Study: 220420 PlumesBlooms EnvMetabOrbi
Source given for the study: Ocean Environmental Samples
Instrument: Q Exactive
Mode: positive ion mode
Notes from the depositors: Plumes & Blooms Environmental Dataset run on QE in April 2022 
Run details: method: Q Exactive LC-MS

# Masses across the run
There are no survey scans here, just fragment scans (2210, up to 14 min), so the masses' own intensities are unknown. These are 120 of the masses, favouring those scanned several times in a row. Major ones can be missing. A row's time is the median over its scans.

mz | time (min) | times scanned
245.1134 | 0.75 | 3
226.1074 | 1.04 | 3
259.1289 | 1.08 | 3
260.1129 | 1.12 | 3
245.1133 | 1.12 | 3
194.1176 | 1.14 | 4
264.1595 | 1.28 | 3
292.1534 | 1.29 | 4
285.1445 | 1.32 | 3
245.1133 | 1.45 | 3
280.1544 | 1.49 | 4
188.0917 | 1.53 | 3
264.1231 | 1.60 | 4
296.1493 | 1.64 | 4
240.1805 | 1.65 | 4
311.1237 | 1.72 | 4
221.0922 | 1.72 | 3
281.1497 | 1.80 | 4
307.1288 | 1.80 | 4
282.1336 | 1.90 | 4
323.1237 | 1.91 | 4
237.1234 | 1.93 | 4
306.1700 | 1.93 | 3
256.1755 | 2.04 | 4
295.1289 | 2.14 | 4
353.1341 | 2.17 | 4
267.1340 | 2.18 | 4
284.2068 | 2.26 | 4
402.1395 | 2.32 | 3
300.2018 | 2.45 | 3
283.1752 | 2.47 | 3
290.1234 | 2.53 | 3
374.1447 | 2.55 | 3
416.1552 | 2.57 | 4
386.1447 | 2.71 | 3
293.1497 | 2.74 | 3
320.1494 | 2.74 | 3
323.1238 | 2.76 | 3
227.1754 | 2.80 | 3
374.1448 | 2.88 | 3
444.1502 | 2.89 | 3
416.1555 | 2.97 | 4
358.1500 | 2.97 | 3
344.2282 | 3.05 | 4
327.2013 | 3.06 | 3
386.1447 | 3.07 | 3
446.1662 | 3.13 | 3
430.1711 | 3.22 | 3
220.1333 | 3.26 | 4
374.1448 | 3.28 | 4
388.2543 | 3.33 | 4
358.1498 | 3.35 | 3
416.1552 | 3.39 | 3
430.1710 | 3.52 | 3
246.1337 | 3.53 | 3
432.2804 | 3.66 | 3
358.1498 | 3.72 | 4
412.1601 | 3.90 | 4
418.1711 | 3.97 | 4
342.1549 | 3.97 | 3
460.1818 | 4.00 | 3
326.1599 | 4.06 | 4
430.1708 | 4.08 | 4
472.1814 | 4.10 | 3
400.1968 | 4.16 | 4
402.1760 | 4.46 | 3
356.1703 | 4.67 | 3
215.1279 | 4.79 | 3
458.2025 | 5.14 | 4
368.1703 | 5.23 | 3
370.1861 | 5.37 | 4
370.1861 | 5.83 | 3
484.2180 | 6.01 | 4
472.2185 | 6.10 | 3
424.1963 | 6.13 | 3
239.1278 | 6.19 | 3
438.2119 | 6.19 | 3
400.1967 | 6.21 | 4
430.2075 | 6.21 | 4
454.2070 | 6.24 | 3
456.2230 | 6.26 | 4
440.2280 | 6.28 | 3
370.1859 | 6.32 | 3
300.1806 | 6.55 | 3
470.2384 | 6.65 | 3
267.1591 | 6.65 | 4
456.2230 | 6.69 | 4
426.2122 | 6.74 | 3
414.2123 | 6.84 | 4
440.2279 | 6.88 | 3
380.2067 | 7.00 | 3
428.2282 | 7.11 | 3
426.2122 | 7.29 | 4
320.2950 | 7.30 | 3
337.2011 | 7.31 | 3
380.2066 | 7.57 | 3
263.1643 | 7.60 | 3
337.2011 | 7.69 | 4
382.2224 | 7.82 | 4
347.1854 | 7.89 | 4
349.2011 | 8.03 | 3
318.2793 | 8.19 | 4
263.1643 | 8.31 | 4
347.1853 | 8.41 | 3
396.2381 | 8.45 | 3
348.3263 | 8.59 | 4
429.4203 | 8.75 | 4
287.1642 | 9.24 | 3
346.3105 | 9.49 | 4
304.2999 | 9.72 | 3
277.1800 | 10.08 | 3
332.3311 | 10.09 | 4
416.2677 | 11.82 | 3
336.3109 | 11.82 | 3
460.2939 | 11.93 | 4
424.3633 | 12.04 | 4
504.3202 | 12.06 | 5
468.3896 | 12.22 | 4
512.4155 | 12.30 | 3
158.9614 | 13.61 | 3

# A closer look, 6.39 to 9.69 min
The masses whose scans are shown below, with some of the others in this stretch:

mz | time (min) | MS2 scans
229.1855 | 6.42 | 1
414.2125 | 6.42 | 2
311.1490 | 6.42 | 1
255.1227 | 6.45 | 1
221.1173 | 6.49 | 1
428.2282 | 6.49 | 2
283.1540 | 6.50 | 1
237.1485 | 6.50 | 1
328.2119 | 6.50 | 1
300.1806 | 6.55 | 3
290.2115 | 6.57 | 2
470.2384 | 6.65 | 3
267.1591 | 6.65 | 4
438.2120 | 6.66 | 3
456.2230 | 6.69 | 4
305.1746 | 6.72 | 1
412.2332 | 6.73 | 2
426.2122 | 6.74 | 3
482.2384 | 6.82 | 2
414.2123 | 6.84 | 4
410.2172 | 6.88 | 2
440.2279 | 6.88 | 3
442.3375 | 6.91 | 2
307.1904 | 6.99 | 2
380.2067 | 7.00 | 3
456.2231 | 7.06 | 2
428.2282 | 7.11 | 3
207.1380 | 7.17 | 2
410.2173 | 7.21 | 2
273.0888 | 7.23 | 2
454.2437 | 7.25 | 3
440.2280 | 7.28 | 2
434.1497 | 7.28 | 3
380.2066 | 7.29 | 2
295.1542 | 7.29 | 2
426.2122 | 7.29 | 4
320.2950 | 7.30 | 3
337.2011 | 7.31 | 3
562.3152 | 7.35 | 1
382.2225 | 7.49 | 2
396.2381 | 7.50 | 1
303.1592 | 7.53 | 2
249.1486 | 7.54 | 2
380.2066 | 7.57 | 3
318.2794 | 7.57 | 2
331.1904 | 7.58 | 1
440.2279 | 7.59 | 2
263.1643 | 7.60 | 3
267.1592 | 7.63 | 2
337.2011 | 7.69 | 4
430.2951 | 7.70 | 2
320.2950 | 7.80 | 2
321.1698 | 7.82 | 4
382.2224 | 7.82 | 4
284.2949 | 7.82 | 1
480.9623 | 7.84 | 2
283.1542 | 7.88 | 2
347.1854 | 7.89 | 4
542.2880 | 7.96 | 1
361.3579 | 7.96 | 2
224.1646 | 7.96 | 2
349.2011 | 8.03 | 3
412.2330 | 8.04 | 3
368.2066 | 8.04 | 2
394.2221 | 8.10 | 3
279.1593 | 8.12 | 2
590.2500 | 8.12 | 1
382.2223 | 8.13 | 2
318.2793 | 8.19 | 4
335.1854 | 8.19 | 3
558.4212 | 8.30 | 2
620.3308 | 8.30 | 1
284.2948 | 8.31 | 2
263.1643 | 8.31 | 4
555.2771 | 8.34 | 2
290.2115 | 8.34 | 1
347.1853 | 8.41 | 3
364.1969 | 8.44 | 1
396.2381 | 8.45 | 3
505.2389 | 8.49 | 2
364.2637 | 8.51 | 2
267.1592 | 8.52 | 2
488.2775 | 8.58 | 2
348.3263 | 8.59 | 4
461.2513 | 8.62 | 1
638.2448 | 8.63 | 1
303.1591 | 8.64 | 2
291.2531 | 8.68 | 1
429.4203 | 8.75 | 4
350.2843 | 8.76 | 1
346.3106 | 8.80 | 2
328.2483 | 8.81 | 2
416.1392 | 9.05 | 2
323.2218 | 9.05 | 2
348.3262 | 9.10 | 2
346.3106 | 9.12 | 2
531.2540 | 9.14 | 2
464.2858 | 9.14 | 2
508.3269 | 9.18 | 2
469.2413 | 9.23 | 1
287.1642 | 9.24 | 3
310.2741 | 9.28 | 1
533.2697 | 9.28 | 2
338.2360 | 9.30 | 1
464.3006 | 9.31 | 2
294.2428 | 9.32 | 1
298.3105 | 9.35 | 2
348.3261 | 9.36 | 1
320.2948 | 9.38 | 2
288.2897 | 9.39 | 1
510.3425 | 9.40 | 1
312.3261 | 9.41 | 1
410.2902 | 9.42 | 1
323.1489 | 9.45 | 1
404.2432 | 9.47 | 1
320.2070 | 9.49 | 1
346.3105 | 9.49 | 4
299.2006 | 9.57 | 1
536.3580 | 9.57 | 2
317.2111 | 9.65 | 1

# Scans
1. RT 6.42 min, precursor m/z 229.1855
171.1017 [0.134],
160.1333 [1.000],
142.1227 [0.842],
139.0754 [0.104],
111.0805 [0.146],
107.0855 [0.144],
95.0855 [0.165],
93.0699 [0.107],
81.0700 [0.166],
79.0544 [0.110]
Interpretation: Formula: undetermined. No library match.

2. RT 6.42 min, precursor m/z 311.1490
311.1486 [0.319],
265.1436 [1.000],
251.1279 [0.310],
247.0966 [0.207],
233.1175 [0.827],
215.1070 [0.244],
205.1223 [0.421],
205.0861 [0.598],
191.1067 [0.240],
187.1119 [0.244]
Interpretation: C16H23O6+; most likely C16H22O6 as [M+H]+. No structure assigned.
Annotated peaks:
- m/z 187.1119 C13H15O+ (loss of C3H8O5)
- m/z 191.1067 C12H15O2+ (loss of C4H8O4)
- m/z 205.0861 C12H13O3+ (loss of C4H10O3)
- m/z 205.1223 C13H17O2+ (loss of C3H6O4)
- m/z 215.1070 C14H15O2+
- m/z 233.1175 C14H17O3+ (loss of C2H6O3)
- m/z 247.0966 C14H15O4+
- m/z 251.1279 C14H19O4+ (loss of C2H4O2)
- m/z 265.1436 C15H21O4+ (loss of CH2O2)
- m/z 311.1486 C16H23O6+ (precursor)

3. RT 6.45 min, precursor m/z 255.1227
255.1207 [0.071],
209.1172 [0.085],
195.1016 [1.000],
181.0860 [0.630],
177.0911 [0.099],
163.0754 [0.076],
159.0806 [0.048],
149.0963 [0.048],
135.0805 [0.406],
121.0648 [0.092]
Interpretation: C13H19O5+; most likely C13H18O5 as [M+H]+. No structure assigned.
Annotated peaks:
- m/z 121.0648 C8H9O+ (loss of C5H10O4)
- m/z 135.0805 C9H11O+ (loss of C4H8O4)
- m/z 149.0963 C10H13O+ (loss of C3H6O4)
- m/z 159.0806 C11H11O+
- m/z 163.0754 C10H11O2+ (loss of C3H8O3)
- m/z 177.0911 C11H13O2+ (loss of C2H6O3)
- m/z 181.0860 C10H13O3+ (loss of C3H6O2)
- m/z 195.1016 C11H15O3+ (loss of C2H4O2)
- m/z 209.1172 C12H17O3+ (loss of CH2O2)
- m/z 255.1207 C13H19O5+ (precursor)

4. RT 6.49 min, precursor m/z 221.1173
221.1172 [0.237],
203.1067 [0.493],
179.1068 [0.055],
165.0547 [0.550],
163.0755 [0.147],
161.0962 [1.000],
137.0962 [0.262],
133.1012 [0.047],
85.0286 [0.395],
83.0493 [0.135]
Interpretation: Composition C13H17O3+; not identified further.
Annotated peaks:
- m/z 83.0493 C5H7O+ (loss of C8H10O2)
- m/z 85.0286 C4H5O2+ (loss of C9H12O)
- m/z 133.1012 C10H13+ (loss of C3H4O3)
- m/z 137.0962 C9H13O+ (loss of C4H4O2)
- m/z 161.0962 C11H13O+ (loss of C2H4O2)
- m/z 163.0755 C10H11O2+ (loss of C3H6O)
- m/z 165.0547 C9H9O3+ (loss of C4H8)
- m/z 179.1068 C11H15O2+ (loss of C2H2O)
- m/z 203.1067 C13H15O2+ (loss of H2O)
- m/z 221.1172 C13H17O3+ (precursor)

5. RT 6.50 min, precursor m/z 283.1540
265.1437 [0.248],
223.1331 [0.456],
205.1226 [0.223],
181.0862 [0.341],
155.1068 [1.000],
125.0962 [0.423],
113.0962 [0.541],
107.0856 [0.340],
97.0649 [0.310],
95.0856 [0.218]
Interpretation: Composition C15H23O5+; not identified further.
Annotated peaks:
- m/z 95.0856 C7H11+ (loss of C8H12O5)
- m/z 97.0649 C6H9O+ (loss of C9H14O4)
- m/z 107.0856 C8H11+ (loss of C7H12O5)
- m/z 113.0962 C7H13O+ (loss of C8H10O4)
- m/z 125.0962 C8H13O+ (loss of C7H10O4)
- m/z 155.1068 C9H15O2+ (loss of C6H8O3)
- m/z 181.0862 C10H13O3+ (loss of C5H10O2)
- m/z 205.1226 C13H17O2+ (loss of C2H6O3)
- m/z 223.1331 C13H19O3+ (loss of C2H4O2)
- m/z 265.1437 C15H21O4+ (loss of H2O)

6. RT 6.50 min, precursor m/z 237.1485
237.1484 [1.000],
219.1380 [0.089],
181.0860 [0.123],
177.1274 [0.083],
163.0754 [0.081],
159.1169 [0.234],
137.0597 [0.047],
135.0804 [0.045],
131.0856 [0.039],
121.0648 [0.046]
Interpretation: Composition C14H21O3+; not identified further.
Annotated peaks:
- m/z 121.0648 C8H9O+ (loss of C6H12O2)
- m/z 131.0856 C10H11+ (loss of C4H10O3)
- m/z 135.0804 C9H11O+ (loss of C5H10O2)
- m/z 137.0597 C8H9O2+ (loss of C6H12O)
- m/z 159.1169 C12H15+ (loss of C2H6O3)
- m/z 163.0754 C10H11O2+ (loss of C4H10O)
- m/z 177.1274 C12H17O+ (loss of C2H4O2)
- m/z 181.0860 C10H13O3+ (loss of C4H8)
- m/z 219.1380 C14H19O2+ (loss of H2O)
- m/z 237.1484 C14H21O3+ (precursor)

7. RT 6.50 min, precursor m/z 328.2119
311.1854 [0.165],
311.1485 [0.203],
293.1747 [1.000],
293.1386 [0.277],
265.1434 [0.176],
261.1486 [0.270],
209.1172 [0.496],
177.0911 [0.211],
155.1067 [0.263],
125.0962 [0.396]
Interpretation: C17H30NO5+; most likely C17H26O5 as [M+NH4]+. No structure assigned.
Annotated peaks:
- m/z 125.0962 C8H13O+
- m/z 155.1067 C9H15O2+ (loss of C8H15NO3)
- m/z 177.0911 C11H13O2+
- m/z 209.1172 C12H17O3+ (loss of C5H13NO2)
- m/z 261.1486 C16H21O3+
- m/z 265.1434 C15H21O4+
- m/z 293.1747 C17H25O4+ (loss of H2O + NH3)
- m/z 311.1854 C17H27O5+ (loss of NH3)

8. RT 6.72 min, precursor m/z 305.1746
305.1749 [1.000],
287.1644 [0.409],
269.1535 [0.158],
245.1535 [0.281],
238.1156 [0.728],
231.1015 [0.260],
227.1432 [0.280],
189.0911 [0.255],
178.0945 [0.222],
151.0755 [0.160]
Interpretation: Composition C18H25O4+; not identified further.
Annotated peaks:
- m/z 151.0755 C9H11O2+ (loss of C9H14O2)
- m/z 189.0911 C12H13O2+ (loss of C6H12O2)
- m/z 227.1432 C16H19O+ (loss of C2H6O3)
- m/z 231.1015 C14H15O3+ (loss of C4H10O)
- m/z 245.1535 C16H21O2+ (loss of C2H4O2)
- m/z 269.1535 C18H21O2+ (loss of 2 H2O)
- m/z 287.1644 C18H23O3+ (loss of H2O)
- m/z 305.1749 C18H25O4+ (precursor)

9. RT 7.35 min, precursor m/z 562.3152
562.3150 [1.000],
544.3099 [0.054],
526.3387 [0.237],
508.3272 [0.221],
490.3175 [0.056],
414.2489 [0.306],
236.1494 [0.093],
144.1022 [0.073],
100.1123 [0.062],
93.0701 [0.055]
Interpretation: Best ion formula, uncertain: C32H45NNaO6+. Another ion of the same compound would help confirm this.
Annotated peaks:
- m/z 93.0701 C7H9+
- m/z 100.1123 C6H14N+
- m/z 144.1022 C7H14NO2+
- m/z 236.1494 C10H22NO5+
- m/z 490.3175 C28H44NO6+ (loss of C4HNa)
- m/z 562.3150 C32H45NNaO6+ (precursor)

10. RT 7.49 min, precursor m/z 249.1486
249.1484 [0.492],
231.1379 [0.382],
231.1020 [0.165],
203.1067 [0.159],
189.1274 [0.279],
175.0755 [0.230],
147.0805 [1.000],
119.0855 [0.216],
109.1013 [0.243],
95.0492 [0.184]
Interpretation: Composition C15H21O3+; not identified further.
Annotated peaks:
- m/z 95.0492 C6H7O+ (loss of C9H14O2)
- m/z 109.1013 C8H13+ (loss of C7H8O3)
- m/z 119.0855 C9H11+ (loss of C6H10O3)
- m/z 147.0805 C10H11O+ (loss of C5H10O2)
- m/z 175.0755 C11H11O2+ (loss of C4H10O)
- m/z 189.1274 C13H17O+ (loss of C2H4O2)
- m/z 203.1067 C13H15O2+ (loss of C2H6O)
- m/z 231.1379 C15H19O2+ (loss of H2O)
- m/z 249.1484 C15H21O3+ (precursor)

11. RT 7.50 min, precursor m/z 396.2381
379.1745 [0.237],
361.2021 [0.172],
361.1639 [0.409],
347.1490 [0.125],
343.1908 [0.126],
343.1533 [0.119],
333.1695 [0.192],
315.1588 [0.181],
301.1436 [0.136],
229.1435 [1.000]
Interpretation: C21H34NO6+; most likely C21H30O6 as [M+NH4]+. No structure assigned.
Annotated peaks:
- m/z 229.1435 C12H21O4+ (loss of C9H13NO2)
- m/z 301.1436 C18H21O4+
- m/z 315.1588 C19H23O4+
- m/z 333.1695 C19H25O5+
- m/z 343.1908 C21H27O4+ (loss of 2 H2O + NH3)
- m/z 361.2021 C21H29O5+ (loss of H2O + NH3)

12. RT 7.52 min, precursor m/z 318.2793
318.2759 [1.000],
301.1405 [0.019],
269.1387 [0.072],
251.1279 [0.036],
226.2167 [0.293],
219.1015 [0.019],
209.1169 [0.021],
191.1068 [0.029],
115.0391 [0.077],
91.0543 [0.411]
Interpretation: Ranked ion formulas (unconfirmed): C21H36NO+, score 0.52. Top candidate: [M+H]+ of C21H35NO. If C21H36NO+: fragments: 226.2167 C14H28NO+, 91.0543 C7H7+. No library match.

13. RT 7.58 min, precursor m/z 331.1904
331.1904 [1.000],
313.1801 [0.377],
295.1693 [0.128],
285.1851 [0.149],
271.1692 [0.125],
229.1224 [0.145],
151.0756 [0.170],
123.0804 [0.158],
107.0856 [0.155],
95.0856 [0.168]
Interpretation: Composition C20H27O4+; not identified further.
Annotated peaks:
- m/z 95.0856 C7H11+
- m/z 107.0856 C8H11+
- m/z 123.0804 C8H11O+
- m/z 151.0756 C9H11O2+ (loss of C11H16O2)
- m/z 229.1224 C15H17O2+ (loss of C5H10O2)
- m/z 271.1692 C18H23O2+ (loss of C2H4O2)
- m/z 285.1851 C19H25O2+ (loss of CH2O2)
- m/z 295.1693 C20H23O2+ (loss of 2 H2O)
- m/z 313.1801 C20H25O3+ (loss of H2O)
- m/z 331.1904 C20H27O4+ (precursor)

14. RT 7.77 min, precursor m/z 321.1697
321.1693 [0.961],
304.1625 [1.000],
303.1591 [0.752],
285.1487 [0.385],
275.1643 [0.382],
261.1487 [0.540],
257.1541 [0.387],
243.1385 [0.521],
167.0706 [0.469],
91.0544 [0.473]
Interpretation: C18H25O5+; most likely C18H24O5 as [M+H]+. No structure assigned.
Annotated peaks:
- m/z 91.0544 C7H7+
- m/z 167.0706 C9H11O3+ (loss of C9H14O2)
- m/z 243.1385 C16H19O2+ (loss of C2H6O3)
- m/z 257.1541 C17H21O2+ (loss of CH2O2 + H2O)
- m/z 261.1487 C16H21O3+ (loss of C2H4O2)
- m/z 275.1643 C17H23O3+ (loss of CH2O2)
- m/z 285.1487 C18H21O3+ (loss of 2 H2O)
- m/z 303.1591 C18H23O4+ (loss of H2O)
- m/z 321.1693 C18H25O5+ (precursor)

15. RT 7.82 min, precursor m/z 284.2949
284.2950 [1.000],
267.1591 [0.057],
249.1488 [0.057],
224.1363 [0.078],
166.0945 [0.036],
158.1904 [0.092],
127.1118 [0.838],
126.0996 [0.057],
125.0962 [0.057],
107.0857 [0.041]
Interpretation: C18H38NO+; most likely C18H37NO as [M+H]+. No structure assigned.
Annotated peaks:
- m/z 107.0857 C8H11+
- m/z 125.0962 C8H13O+
- m/z 127.1118 C8H15O+ (loss of C10H23N)
- m/z 158.1904 C10H24N+ (loss of C8H14O)
- m/z 284.2950 C18H38NO+ (precursor)

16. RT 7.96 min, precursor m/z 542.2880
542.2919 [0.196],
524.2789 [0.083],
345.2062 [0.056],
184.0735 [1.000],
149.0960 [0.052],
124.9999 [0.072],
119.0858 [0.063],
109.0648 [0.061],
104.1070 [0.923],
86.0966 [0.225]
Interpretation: Ranked ion formulas (unconfirmed): C27H45NO8P+, score 0.87. If C27H45NO8P+: peaks explained: 524.2789 C27H43NO7P+, 345.2062 C21H29O4+, 184.0735 C5H15NO4P+, 149.0960 C10H13O+, 124.9999 C2H6O4P+, 119.0858 C9H11+, 109.0648 C7H9O+, 104.1070 C5H14NO+, 86.0966 C5H12N+. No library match.

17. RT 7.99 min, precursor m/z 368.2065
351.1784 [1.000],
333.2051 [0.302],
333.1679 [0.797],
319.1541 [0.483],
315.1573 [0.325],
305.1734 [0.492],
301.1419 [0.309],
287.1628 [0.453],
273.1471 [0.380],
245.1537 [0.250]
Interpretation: Composition C19H30NO6+; not identified further. A better scan would help confirm this.

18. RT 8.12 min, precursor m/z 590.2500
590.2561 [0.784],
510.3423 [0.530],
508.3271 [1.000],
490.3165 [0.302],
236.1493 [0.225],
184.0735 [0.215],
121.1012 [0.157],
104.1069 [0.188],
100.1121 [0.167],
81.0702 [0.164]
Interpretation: Small ions: 121.1012 C9H13+, 104.1069 C5H14NO+, 100.1121 C6H14N+, 81.0702 C6H9+. Possible markers: 104.1069 (choline). Formula: undetermined. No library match.

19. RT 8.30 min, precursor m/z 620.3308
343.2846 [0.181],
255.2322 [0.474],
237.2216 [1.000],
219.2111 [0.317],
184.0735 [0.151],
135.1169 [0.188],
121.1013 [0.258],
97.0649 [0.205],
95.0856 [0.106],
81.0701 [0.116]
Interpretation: Small ions: 135.1169 C10H15+, 121.1013 C9H13+, 97.0649 C6H9O+, 95.0856 C7H11+, 81.0701 C6H9+. Ranked ion formulas (unconfirmed): C33H47N3NaO7+, score 0.11. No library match.

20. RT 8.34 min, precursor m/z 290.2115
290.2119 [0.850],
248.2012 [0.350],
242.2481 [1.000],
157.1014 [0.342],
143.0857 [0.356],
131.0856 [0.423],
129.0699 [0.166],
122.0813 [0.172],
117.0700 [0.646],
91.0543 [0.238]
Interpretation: Composition C18H28NO2+; not identified further.
Annotated peaks:
- m/z 91.0543 C7H7+ (loss of C11H21NO2)
- m/z 117.0700 C9H9+ (loss of C9H19NO2)
- m/z 129.0699 C10H9+ (loss of C8H19NO2)
- m/z 131.0856 C10H11+ (loss of C8H17NO2)
- m/z 143.0857 C11H11+ (loss of C7H17NO2)
- m/z 157.1014 C12H13+ (loss of C6H15NO2)
- m/z 248.2012 C16H26NO+ (loss of C2H2O)
- m/z 290.2119 C18H28NO2+ (precursor)

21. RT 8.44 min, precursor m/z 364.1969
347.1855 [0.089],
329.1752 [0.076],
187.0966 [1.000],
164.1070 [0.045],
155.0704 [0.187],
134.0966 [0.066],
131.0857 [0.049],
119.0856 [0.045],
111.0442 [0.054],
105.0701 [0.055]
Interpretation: C16H30NO8+; most likely C16H26O8 as [M+NH4]+. No structure assigned.
Annotated peaks:
- m/z 105.0701 C8H9+
- m/z 111.0442 C6H7O2+
- m/z 119.0856 C9H11+
- m/z 131.0857 C10H11+
- m/z 155.0704 C8H11O3+
- m/z 164.1070 C10H14NO+
- m/z 187.0966 C9H15O4+ (loss of C7H15NO4)
Ranked candidates for C16H26O8 [M+NH4]+:
- COC(=O)CCCCC(=O)OCCOC(=O)CCCCC(=O)OC (in silico): 0.13
- COC(=O)CCCCC(=O)COCOC(=O)CCCCC(=O)OC: 0.05
- none of these: 0.82

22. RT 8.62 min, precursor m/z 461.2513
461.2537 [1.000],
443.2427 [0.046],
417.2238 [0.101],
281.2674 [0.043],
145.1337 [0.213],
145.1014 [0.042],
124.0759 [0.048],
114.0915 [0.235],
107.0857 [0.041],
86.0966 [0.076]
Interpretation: Small ions: 145.1337 C7H17N2O+, 145.1014 C11H13+, 124.0759 C7H10NO+, 114.0915 C6H12NO+, 107.0857 C8H11+, 86.0966 C5H12N+. Possible markers: 86.0966 (leucine or isoleucine immonium). Ranked ion formulas (unconfirmed): C22H33N6O5+, score 0.20. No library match.

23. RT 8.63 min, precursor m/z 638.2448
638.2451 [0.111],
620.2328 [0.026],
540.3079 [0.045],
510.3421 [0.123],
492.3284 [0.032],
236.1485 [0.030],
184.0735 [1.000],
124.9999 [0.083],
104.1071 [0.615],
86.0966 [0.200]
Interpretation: Small ions: 104.1071 C5H14NO+, 86.0966 C5H12N+. Possible markers: 104.1071 (choline). Formula: undetermined. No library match.

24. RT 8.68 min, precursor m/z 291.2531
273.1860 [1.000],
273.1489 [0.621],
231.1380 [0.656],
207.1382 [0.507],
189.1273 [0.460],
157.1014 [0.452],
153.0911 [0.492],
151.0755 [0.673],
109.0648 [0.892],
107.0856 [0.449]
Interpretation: Best ion formula, uncertain: C16H35O4+. This spectrum alone may not be enough to confirm it.

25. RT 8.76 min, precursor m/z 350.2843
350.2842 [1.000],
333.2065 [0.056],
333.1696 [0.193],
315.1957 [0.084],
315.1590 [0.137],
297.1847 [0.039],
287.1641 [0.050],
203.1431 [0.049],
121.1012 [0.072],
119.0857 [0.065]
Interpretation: Small ions: 121.1012 C9H13+, 119.0857 C9H11+. Formula: undetermined. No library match.

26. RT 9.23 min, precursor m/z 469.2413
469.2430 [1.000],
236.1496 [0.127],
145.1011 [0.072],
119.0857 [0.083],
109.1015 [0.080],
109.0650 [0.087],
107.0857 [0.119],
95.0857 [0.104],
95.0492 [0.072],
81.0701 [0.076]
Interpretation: C22H38NaO9+; most likely C22H38O9 as [M+Na]+. No structure assigned. Another ion of the same compound would help confirm this.
Annotated peaks:
- m/z 81.0701 C6H9+
- m/z 95.0492 C6H7O+
- m/z 95.0857 C7H11+
- m/z 107.0857 C8H11+
- m/z 109.0650 C7H9O+
- m/z 109.1015 C8H13+
- m/z 119.0857 C9H11+
- m/z 145.1011 C11H13+
- m/z 469.2430 C22H38NaO9+ (precursor)

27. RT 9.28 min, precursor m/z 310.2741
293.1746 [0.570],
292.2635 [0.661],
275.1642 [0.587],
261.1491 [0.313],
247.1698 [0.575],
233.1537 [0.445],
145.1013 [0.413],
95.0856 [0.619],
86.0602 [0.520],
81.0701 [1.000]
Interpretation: Composition C19H36NO2+; not identified further.
Annotated peaks:
- m/z 81.0701 C6H9+
- m/z 86.0602 C4H8NO+
- m/z 95.0856 C7H11+
- m/z 145.1013 C11H13+
- m/z 292.2635 C19H34NO+ (loss of H2O)

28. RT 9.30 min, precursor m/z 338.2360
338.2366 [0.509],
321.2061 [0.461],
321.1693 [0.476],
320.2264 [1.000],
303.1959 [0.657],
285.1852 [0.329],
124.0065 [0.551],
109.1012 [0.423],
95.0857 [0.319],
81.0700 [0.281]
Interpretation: C16H36NO4S+; most likely C16H35NO4S as [M+H]+. No structure assigned. Class: Organic sulfonic acids and derivatives.
Annotated peaks:
- m/z 81.0700 C6H9+
- m/z 95.0857 C7H11+
- m/z 109.1012 C8H13+
- m/z 124.0065 C2H6NO3S+
- m/z 320.2264 C16H34NO3S+ (loss of H2O)
- m/z 338.2366 C16H36NO4S+ (precursor)
Ranked candidates for C16H35NO4S [M+H]+:
- CCCCCCCCCCCCCC(O)C(N)CS(=O)(=O)O (in silico): 0.12
- none of these: 0.88

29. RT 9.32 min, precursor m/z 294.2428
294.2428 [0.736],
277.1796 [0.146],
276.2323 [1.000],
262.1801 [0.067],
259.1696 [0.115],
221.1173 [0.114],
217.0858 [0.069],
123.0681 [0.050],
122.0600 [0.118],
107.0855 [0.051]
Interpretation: C18H32NO2+; most likely C18H31NO2 as [M+H]+. No structure assigned.
Annotated peaks:
- m/z 107.0855 C8H11+ (loss of C10H21NO2)
- m/z 122.0600 C7H8NO+ (loss of C11H24O)
- m/z 276.2323 C18H30NO+ (loss of H2O)
- m/z 294.2428 C18H32NO2+ (precursor)

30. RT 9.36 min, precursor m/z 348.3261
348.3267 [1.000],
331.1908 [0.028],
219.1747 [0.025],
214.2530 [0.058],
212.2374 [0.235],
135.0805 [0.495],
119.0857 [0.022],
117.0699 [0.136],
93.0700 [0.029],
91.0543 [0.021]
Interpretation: Composition C23H42NO+; not identified further. Class: Benzene and substituted derivatives.
Annotated peaks:
- m/z 91.0543 C7H7+
- m/z 93.0700 C7H9+
- m/z 117.0699 C9H9+
- m/z 119.0857 C9H11+
- m/z 135.0805 C9H11O+
- m/z 212.2374 C14H30N+ (loss of C9H12O)
- m/z 214.2530 C14H32N+ (loss of C9H10O)
- m/z 219.1747 C15H23O+ (loss of C8H19N)
- m/z 348.3267 C23H42NO+ (precursor)
Ranked candidates for C23H42NO [M]+:
- dodecyl-[[2-(1-hydroxyethyl)phenyl]methyl]-dimethylazanium, CCCCCCCCCCCC[N+](C)(C)Cc1ccccc1C(C)O: 0.15
- CCCCCCCCCCCC[N+](C)(C)C(C)C(O)c1ccccc1: 0.05
- none of these: 0.80

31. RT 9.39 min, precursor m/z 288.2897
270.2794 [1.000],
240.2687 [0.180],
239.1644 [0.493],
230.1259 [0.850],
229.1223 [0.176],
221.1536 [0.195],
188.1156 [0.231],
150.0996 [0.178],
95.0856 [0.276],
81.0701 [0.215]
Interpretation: Best ion formula, uncertain: C17H38NO2+.

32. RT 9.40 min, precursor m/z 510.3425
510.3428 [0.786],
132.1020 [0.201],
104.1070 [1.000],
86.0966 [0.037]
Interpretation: Composition C28H48NO7+; not identified further. Class: Fatty Acyls.
Annotated peaks:
- m/z 104.1070 C5H14NO+
- m/z 132.1020 C6H14NO2+
- m/z 510.3428 C28H48NO7+ (precursor)

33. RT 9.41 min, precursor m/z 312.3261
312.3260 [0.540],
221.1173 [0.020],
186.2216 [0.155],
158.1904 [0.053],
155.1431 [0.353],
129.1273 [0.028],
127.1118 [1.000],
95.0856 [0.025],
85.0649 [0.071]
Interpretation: Composition C20H42NO+; not identified further.
Annotated peaks:
- m/z 85.0649 C5H9O+
- m/z 127.1118 C8H15O+ (loss of C12H27N)
- m/z 155.1431 C10H19O+ (loss of C10H23N)
- m/z 158.1904 C10H24N+ (loss of C10H18O)
- m/z 186.2216 C12H28N+ (loss of C8H14O)
- m/z 312.3260 C20H42NO+ (precursor)

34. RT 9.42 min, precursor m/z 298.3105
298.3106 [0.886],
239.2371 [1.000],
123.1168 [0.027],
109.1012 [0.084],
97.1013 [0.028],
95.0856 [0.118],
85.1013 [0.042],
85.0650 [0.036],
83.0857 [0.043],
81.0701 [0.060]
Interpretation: Composition C19H40NO+; not identified further.
Annotated peaks:
- m/z 81.0701 C6H9+
- m/z 83.0857 C6H11+
- m/z 85.1013 C6H13+
- m/z 95.0856 C7H11+
- m/z 109.1012 C8H13+
- m/z 239.2371 C16H31O+ (loss of C3H9N)
- m/z 298.3106 C19H40NO+ (precursor)
Ranked candidates for C19H40NO [M]+:
- trimethyl(5-oxohexadecyl)azanium, CCCCCCCCCCCC(=O)CCCC[N+](C)(C)C: 0.50
- none of these: 0.50

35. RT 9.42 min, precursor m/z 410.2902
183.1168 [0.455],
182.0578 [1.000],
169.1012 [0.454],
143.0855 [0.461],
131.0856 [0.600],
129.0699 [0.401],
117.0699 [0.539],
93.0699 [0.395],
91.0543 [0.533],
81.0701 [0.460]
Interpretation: C23H40NO5+; most likely C23H36O5 as [M+NH4]+. No structure assigned.
Annotated peaks:
- m/z 81.0701 C6H9+
- m/z 91.0543 C7H7+
- m/z 93.0699 C7H9+
- m/z 117.0699 C9H9+
- m/z 129.0699 C10H9+
- m/z 131.0856 C10H11+
- m/z 143.0855 C11H11+
- m/z 169.1012 C13H13+
- m/z 182.0578 C9H10O4+•
- m/z 183.1168 C14H15+

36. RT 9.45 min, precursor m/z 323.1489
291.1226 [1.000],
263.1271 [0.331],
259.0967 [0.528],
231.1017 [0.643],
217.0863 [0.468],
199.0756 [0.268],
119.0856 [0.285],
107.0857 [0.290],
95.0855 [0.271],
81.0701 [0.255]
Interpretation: Composition C17H23O6+; not identified further.
Annotated peaks:
- m/z 81.0701 C6H9+
- m/z 95.0855 C7H11+
- m/z 107.0857 C8H11+
- m/z 119.0856 C9H11+
- m/z 217.0863 C13H13O3+ (loss of C4H10O3)
- m/z 231.1017 C14H15O3+ (loss of C3H8O3)
- m/z 259.0967 C15H15O4+
- m/z 263.1271 C15H19O4+ (loss of C2H4O2)
- m/z 291.1226 C16H19O5+ (loss of CH4O)

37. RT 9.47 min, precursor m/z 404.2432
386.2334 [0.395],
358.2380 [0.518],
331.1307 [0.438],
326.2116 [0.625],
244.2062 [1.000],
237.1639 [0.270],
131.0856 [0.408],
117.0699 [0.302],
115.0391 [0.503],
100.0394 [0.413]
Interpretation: C23H34NO5+; most likely C23H33NO5 as [M+H]+. No structure assigned.
Annotated peaks:
- m/z 100.0394 C4H6NO2+
- m/z 115.0391 C5H7O3+
- m/z 117.0699 C9H9+
- m/z 131.0856 C10H11+
- m/z 237.1639 C18H21+ (loss of C5H13NO5)
- m/z 244.2062 C17H26N+ (loss of C6H8O5)
- m/z 326.2116 C21H28NO2+ (loss of C2H6O3)
- m/z 358.2380 C22H32NO3+ (loss of CH2O2)
- m/z 386.2334 C23H32NO4+ (loss of H2O)

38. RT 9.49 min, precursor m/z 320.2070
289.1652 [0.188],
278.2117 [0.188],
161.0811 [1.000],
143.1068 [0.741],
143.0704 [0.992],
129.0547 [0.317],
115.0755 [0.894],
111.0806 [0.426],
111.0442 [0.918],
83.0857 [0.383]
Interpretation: C15H30NO6+; most likely C15H26O6 as [M+NH4]+. No structure assigned.
Annotated peaks:
- m/z 83.0857 C6H11+
- m/z 111.0442 C6H7O2+
- m/z 111.0806 C7H11O+
- m/z 115.0755 C6H11O2+
- m/z 129.0547 C6H9O3+ (loss of C9H21NO3)
- m/z 143.0704 C7H11O3+ (loss of C8H19NO3)
- m/z 143.1068 C8H15O2+ (loss of C7H15NO4)
- m/z 161.0811 C7H13O4+ (loss of C8H17NO2)
- m/z 289.1652 C14H25O6+ (loss of CH5N)

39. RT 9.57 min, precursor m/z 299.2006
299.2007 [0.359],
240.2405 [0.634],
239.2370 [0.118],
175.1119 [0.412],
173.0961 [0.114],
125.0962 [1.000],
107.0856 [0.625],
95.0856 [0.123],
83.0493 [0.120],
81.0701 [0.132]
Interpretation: Composition C20H27O2+; not identified further.
Annotated peaks:
- m/z 81.0701 C6H9+
- m/z 83.0493 C5H7O+
- m/z 95.0856 C7H11+
- m/z 107.0856 C8H11+ (loss of C12H16O2)
- m/z 125.0962 C8H13O+ (loss of C12H14O)
- m/z 173.0961 C12H13O+ (loss of C8H14O)
- m/z 175.1119 C12H15O+ (loss of C8H12O)
- m/z 299.2007 C20H27O2+ (precursor)

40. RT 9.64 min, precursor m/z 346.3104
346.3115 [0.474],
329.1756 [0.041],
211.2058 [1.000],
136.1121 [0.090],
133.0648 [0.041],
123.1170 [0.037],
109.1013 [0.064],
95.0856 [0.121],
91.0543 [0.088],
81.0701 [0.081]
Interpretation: C23H40NO+; most likely C23H40NO as [M]+. No structure assigned. Class: Benzene and substituted derivatives.
Annotated peaks:
- m/z 81.0701 C6H9+
- m/z 91.0543 C7H7+
- m/z 95.0856 C7H11+
- m/z 109.1013 C8H13+
- m/z 133.0648 C9H9O+
- m/z 136.1121 C9H14N+
- m/z 211.2058 C14H27O+ (loss of C9H13N)
- m/z 346.3115 C23H40NO+ (precursor)
Ranked candidates for C23H40NO [M]+:
- CCCCCCCCCCC(=O)CCC[N+](C)(C)Cc1ccccc1 (in silico): 0.17
- none of these: 0.83

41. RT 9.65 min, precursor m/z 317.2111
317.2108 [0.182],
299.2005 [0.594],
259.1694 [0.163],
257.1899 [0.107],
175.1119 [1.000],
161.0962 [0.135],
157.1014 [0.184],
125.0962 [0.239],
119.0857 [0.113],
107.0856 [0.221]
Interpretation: Composition C20H29O3+; not identified further.
Annotated peaks:
- m/z 107.0856 C8H11+
- m/z 119.0857 C9H11+ (loss of C11H18O3)
- m/z 125.0962 C8H13O+ (loss of C12H16O2)
- m/z 157.1014 C12H13+ (loss of C8H16O3)
- m/z 161.0962 C11H13O+ (loss of C9H16O2)
- m/z 175.1119 C12H15O+ (loss of C8H14O2)
- m/z 257.1899 C18H25O+ (loss of C2H4O2)
- m/z 259.1694 C17H23O2+ (loss of C3H6O)
- m/z 299.2005 C20H27O2+ (loss of H2O)
- m/z 317.2108 C20H29O3+ (precursor)

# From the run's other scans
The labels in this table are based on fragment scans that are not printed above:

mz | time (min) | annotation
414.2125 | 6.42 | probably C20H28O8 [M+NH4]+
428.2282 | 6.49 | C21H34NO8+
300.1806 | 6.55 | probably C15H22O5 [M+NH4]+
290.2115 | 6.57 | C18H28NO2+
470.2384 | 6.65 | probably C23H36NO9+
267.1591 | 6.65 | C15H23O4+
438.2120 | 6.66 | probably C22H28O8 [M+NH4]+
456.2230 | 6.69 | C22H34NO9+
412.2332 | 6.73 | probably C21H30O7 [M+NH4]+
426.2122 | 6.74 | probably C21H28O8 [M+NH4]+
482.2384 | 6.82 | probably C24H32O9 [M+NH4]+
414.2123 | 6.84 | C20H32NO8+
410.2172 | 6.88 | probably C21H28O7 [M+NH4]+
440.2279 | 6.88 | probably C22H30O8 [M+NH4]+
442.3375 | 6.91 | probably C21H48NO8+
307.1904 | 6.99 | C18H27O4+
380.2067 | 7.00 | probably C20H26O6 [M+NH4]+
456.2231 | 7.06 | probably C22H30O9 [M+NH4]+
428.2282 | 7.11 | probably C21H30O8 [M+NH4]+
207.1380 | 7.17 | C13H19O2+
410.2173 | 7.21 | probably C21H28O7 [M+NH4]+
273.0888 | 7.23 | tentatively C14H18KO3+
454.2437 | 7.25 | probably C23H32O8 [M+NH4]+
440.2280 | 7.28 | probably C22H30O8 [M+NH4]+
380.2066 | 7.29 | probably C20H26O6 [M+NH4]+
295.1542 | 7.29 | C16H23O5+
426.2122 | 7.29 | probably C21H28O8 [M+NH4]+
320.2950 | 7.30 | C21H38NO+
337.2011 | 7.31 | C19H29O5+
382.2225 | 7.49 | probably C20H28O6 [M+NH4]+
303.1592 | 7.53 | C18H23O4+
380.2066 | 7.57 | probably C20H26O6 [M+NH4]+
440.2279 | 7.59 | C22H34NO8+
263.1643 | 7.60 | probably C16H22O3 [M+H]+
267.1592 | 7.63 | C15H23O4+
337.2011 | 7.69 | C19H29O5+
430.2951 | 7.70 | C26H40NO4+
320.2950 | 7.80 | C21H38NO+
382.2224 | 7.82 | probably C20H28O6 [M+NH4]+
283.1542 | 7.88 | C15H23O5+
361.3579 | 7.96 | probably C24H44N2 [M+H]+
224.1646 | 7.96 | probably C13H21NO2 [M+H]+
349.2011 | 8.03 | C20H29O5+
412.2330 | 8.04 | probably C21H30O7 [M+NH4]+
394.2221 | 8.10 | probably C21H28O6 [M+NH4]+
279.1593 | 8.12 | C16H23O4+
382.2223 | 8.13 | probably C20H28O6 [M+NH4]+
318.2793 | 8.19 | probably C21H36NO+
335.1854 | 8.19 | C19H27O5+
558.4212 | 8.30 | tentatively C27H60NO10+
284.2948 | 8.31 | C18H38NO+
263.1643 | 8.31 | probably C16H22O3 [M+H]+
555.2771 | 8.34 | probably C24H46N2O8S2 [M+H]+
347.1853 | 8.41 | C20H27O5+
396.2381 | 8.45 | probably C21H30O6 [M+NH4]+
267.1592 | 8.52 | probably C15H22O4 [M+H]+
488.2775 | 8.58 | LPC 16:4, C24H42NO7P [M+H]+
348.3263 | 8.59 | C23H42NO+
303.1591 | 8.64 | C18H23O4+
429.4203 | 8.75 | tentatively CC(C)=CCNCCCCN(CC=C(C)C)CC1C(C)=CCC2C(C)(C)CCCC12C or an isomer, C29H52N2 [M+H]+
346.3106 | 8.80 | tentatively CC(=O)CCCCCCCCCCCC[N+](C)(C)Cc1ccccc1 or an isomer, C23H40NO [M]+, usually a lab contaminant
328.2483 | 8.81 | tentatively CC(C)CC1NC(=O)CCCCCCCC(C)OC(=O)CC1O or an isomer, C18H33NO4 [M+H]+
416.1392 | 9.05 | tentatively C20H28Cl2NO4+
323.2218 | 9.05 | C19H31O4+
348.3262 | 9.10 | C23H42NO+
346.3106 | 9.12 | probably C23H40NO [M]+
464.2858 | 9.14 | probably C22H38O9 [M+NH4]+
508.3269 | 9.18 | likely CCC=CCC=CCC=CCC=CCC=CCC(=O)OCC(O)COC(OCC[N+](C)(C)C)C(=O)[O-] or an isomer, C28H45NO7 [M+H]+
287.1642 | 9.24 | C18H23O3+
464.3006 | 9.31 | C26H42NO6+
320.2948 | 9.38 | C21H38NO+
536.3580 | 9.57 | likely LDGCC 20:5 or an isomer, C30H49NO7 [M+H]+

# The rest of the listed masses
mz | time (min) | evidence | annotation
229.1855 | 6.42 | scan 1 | unassigned
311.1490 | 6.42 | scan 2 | probably C16H22O6 [M+H]+
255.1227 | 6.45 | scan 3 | probably C13H18O5 [M+H]+
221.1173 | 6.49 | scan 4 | C13H17O3+
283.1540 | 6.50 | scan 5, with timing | probably [M+H]+ of the molecule that gives 300.1806 (C15H22O5)
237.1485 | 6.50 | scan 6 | C14H21O3+
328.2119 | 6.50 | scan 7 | probably C17H26O5 [M+NH4]+
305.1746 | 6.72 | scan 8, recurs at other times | C18H25O4+ (perhaps background, or a peak's tail)
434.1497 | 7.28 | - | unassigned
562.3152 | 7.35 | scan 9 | tentatively C32H45NNaO6+
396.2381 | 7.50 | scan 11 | probably C21H30O6 [M+NH4]+
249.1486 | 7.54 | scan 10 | C15H21O3+
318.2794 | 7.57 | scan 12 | unassigned
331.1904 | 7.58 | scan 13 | C20H27O4+
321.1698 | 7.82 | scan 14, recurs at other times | probably C18H24O5 [M+H]+ (perhaps background, or a peak's tail)
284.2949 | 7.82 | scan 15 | probably C18H37NO [M+H]+
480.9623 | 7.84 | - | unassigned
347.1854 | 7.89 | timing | probably [M+H-H2O]+ of the molecule that gives 382.2224 (C20H28O6)
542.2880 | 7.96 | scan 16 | unassigned
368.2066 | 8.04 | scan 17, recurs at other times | probably C19H30NO6+ (perhaps background, or a peak's tail)
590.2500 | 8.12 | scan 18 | unassigned
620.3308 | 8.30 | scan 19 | unassigned
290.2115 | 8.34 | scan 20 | C18H28NO2+
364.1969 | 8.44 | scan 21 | probably C16H26O8 [M+NH4]+
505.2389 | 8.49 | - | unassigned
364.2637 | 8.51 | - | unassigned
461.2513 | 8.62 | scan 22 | unassigned
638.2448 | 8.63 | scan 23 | unassigned
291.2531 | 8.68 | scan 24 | tentatively C16H35O4+
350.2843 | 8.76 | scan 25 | unassigned
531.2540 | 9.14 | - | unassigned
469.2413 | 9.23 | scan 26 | probably C22H38O9 [M+Na]+
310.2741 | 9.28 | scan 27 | C19H36NO2+
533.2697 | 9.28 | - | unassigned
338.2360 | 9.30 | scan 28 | probably C16H35NO4S [M+H]+
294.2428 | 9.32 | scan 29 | probably C18H31NO2 [M+H]+
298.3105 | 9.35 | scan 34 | C19H40NO+
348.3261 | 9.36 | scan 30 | C23H42NO+
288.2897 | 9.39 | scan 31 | tentatively C17H38NO2+
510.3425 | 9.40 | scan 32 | C28H48NO7+
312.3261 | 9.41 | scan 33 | C20H42NO+
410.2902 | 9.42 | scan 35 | probably C23H36O5 [M+NH4]+
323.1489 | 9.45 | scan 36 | C17H23O6+
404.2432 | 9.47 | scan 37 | probably C23H33NO5 [M+H]+
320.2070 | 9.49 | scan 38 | probably C15H26O6 [M+NH4]+
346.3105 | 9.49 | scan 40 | probably C23H40NO [M]+
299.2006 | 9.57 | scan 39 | C20H27O2+
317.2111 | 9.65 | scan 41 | C20H29O3+

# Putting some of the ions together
- At 6.55 min, 2 masses probably come from one molecule, C15H22O5: 300.1806 [M+NH4]+ and 283.1540 [M+H]+.
- At 7.82 min, 2 masses probably come from one molecule, C20H28O6: 382.2224 [M+NH4]+ and 347.1854 [M+H-H2O]+.